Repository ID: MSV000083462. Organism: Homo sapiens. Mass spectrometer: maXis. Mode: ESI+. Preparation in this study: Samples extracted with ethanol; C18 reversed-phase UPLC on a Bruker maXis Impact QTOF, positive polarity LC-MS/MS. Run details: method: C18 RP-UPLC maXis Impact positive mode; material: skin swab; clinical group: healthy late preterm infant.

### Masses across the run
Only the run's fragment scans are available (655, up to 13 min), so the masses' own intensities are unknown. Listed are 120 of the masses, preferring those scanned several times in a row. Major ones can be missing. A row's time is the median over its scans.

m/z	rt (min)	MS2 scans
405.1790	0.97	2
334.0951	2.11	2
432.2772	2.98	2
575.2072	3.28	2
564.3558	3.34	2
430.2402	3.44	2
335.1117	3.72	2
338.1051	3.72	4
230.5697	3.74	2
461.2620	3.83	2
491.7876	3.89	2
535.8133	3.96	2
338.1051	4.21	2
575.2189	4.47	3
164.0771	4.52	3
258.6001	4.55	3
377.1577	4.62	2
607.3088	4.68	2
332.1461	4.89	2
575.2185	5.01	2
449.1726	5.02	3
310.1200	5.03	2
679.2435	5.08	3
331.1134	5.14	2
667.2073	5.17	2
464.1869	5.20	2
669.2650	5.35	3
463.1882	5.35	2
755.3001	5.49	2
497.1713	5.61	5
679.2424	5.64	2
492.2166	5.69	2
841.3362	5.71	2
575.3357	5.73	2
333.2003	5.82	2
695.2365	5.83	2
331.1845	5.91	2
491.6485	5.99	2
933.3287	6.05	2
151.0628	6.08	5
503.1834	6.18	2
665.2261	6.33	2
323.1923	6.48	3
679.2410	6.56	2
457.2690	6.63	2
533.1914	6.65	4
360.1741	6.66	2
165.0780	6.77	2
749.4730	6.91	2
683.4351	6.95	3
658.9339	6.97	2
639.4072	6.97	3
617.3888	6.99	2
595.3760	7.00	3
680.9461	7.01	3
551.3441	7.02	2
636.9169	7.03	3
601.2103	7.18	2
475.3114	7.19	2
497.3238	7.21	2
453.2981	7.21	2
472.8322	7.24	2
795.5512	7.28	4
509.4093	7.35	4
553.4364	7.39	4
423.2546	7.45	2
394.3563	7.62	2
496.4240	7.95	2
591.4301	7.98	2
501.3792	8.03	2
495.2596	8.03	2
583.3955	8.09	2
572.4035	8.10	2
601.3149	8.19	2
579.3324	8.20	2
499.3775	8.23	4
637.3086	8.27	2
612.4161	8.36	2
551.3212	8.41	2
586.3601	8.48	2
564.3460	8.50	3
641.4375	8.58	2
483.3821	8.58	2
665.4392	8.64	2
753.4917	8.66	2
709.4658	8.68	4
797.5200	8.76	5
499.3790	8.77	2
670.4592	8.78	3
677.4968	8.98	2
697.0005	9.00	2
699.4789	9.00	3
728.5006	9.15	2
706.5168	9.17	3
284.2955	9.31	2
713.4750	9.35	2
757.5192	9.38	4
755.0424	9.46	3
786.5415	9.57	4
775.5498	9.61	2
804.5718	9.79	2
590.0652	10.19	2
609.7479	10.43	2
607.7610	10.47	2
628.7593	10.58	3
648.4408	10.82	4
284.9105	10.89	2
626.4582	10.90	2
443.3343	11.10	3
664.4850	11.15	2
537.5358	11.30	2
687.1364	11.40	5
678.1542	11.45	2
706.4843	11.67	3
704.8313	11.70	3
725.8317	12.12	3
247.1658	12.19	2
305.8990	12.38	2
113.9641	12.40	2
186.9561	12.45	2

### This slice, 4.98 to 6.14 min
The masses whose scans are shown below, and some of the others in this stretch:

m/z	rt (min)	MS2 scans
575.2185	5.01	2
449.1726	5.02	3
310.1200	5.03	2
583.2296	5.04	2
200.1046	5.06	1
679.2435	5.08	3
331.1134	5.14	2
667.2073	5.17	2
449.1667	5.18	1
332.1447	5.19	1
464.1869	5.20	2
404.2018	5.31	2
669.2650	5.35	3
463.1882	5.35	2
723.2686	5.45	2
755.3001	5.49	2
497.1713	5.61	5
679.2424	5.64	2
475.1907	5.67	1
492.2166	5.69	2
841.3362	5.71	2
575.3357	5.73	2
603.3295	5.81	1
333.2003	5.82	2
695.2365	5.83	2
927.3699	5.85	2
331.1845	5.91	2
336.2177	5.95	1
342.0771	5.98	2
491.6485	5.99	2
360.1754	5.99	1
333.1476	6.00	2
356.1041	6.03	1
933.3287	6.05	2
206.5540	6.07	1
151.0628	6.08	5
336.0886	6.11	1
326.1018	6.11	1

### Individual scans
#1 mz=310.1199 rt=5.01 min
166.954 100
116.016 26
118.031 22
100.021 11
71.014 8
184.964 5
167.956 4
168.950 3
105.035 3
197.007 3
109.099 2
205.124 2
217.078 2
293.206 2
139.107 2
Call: Tentative composition C12H25NO4PS+.

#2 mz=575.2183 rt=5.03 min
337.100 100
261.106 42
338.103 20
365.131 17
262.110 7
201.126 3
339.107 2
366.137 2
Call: Tentative composition C31H36NaO9+. Much of the strong signal is not assigned to this ion.

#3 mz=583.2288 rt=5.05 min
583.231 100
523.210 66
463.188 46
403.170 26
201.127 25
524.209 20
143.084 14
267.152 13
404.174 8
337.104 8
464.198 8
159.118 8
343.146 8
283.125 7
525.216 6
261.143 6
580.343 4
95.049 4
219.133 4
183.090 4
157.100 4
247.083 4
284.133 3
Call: Neutral losses: C2H4O2 to 523.210, C6H12O6 to 403.170. Formula: undetermined. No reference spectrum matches.

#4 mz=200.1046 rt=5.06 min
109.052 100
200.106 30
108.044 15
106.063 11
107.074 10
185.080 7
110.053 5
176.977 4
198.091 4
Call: Tentatively 3-(4-methylanilino)phenol, Cc1ccc(Nc2cccc(O)c2)cc1 or a related isomer (C13H13NO, [M+H]+). (p = 0.51).
Assigned peaks: 108.044 = C6H6NO+ (C7H8 lost); 200.106 = C13H14NO+ (precursor)

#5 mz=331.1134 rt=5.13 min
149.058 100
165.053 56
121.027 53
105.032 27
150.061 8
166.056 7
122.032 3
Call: C18H19O6+; most likely C18H18O6 as [M+H]+. No structure assigned. (p = 0.77).
Assigned peaks: 105.032 = C7H5O+; 121.027 = C7H5O2+; 165.053 = C9H9O3+ (C9H10O3 lost)
Structure candidates for C18H18O6 [M+H]+, most likely first: O=C(OCCOCCOC(=O)c1ccc(O)cc1)c1ccccc1 (in silico) (0.16); O=C(OCCOCCOC(=O)c1ccccc1O)c1ccccc1 (in silico) (0.03); other (0.81)

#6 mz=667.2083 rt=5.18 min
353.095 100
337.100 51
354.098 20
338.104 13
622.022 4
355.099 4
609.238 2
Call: Ranked ion formulas (unconfirmed): C27H39O19+, score 0.59. Top candidate: [M+H]+ of C27H38O19. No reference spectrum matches.

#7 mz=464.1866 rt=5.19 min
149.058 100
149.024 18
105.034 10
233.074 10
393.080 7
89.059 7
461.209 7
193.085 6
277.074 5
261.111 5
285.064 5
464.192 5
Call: C23H30NO9+; most likely C23H26O9 as [M+NH4]+. No structure assigned. Much of the strong signal is not assigned to this ion.

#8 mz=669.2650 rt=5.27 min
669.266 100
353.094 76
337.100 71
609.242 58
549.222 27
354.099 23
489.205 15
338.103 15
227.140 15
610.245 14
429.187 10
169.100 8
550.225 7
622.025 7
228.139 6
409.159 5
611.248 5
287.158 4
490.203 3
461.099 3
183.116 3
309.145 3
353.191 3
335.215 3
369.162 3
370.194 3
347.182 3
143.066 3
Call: Tentative composition C30H46NaO15+. A better scan would help confirm this. (p = 0.70).
Assigned peaks: 227.140 = C14H20NaO+; 409.159 = C13H29O14+; 429.187 = C22H30NaO7+; 461.099 = C18H21O14+; 489.205 = C24H34NaO9+ (C6H12O6 lost)

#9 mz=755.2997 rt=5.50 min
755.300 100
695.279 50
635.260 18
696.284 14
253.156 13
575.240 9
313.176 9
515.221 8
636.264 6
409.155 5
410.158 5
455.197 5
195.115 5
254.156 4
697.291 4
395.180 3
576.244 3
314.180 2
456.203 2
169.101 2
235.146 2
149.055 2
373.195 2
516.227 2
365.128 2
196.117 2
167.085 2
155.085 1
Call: Neutral losses: C2H4O2 to 695.279, C6H12O6 to 575.240. Formula: undetermined. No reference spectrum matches.

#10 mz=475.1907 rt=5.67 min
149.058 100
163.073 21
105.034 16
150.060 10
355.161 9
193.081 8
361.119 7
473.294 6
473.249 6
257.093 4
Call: C25H31O9+; most likely C25H30O9 as [M+H]+. No structure assigned. Another ion of the same compound would help confirm this. (p = 0.74).
Assigned peaks: 105.034 = C7H5O+; 149.058 = C9H9O2+

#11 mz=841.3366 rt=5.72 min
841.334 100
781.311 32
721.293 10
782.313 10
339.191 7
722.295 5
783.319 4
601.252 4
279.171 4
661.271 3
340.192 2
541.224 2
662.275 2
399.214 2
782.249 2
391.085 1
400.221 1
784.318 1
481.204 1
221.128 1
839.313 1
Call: Neutral losses: C2H4O2 to 781.311, C6H12O6 to 661.271. Formula: undetermined. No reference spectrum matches.

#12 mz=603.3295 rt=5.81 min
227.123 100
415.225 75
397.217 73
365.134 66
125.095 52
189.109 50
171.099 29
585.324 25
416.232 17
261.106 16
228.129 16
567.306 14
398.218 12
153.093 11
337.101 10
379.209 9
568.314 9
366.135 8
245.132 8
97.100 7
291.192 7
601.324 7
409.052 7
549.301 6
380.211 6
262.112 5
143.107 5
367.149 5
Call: Tentative composition C30H49O12+. The selected precursor is its M+2 isotope peak.

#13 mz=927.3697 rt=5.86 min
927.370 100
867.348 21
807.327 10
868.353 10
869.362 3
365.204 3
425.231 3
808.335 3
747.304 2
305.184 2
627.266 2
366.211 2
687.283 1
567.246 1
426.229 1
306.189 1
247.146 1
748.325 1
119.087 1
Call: Neutral losses: C2H4O2 to 867.348, C6H12O6 to 747.304. Formula: undetermined. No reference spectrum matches.

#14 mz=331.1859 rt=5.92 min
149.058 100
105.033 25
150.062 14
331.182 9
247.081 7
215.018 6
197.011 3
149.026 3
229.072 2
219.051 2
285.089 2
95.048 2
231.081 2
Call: Tentative composition C18H28NaO4+. Another ion of the same compound would help confirm this. (p = 0.68).
Assigned peaks: 149.058 = C7H10NaO2+ (C11H18O2 lost)

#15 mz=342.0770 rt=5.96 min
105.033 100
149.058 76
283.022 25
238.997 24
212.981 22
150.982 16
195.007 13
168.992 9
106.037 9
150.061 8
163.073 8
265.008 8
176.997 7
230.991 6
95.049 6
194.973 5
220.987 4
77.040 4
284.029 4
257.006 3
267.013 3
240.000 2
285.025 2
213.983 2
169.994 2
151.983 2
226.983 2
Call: Likely calcium adduct ion: CaC17H19N2OCl+. (p = 0.55)

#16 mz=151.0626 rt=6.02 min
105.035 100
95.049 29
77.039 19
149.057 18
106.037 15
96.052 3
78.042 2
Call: Composition C6H7N4O+; not identified further. A better scan would help confirm this. Much of the strong signal is not assigned to this ion.

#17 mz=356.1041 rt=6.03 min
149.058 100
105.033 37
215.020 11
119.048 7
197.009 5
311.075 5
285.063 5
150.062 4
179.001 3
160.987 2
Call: Ranked ion formulas (unconfirmed): C15H19FN3O4S+, score 0.46. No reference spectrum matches.

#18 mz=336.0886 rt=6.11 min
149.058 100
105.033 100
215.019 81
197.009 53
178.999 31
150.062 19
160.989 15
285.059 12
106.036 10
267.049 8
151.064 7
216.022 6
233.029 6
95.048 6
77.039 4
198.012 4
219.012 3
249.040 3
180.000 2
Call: Likely calcium adduct ion: CaC11H22NO8+. (p = 0.53)

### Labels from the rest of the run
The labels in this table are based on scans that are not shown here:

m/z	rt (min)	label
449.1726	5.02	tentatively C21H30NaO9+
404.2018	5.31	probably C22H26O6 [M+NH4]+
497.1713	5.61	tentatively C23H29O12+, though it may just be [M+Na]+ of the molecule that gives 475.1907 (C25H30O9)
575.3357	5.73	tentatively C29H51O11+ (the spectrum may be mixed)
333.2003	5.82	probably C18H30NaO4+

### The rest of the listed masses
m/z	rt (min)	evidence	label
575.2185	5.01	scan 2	tentatively C31H36NaO9+ (the spectrum may be mixed)
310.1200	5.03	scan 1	tentatively C12H25NO4PS+
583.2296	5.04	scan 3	unassigned
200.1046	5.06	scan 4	tentatively 3-(4-methylanilino)phenol or an isomer, C13H13NO [M+H]+
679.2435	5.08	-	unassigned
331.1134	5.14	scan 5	probably C18H18O6 [M+H]+
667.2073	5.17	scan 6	unassigned
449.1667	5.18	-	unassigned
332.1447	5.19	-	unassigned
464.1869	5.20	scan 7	probably C23H26O9 [M+NH4]+ (the spectrum may be mixed)
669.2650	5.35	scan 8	tentatively C30H46NaO15+
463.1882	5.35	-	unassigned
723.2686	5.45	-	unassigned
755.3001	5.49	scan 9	unassigned
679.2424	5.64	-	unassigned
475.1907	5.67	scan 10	probably C25H30O9 [M+H]+
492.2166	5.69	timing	probably [M+NH4]+ of the molecule that gives 475.1907 (C25H30O9)
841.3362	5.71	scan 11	unassigned
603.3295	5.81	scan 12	perhaps an isotope peak of C30H49O12+
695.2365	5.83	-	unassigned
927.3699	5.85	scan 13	unassigned
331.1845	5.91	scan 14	tentatively C18H28NaO4+
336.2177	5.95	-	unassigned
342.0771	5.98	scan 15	probably a calcium adduct ion
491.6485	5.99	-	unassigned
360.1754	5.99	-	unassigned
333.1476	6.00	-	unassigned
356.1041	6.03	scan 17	unassigned
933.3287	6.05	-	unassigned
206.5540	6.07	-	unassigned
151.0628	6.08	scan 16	probably C6H7N4O+ (the spectrum may be mixed)
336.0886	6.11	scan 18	probably a calcium adduct ion
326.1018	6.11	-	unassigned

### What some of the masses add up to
- At 5.67 min, 2 masses probably come from one molecule, C25H30O9: 475.1907 [M+H]+ and 492.2166 [M+NH4]+.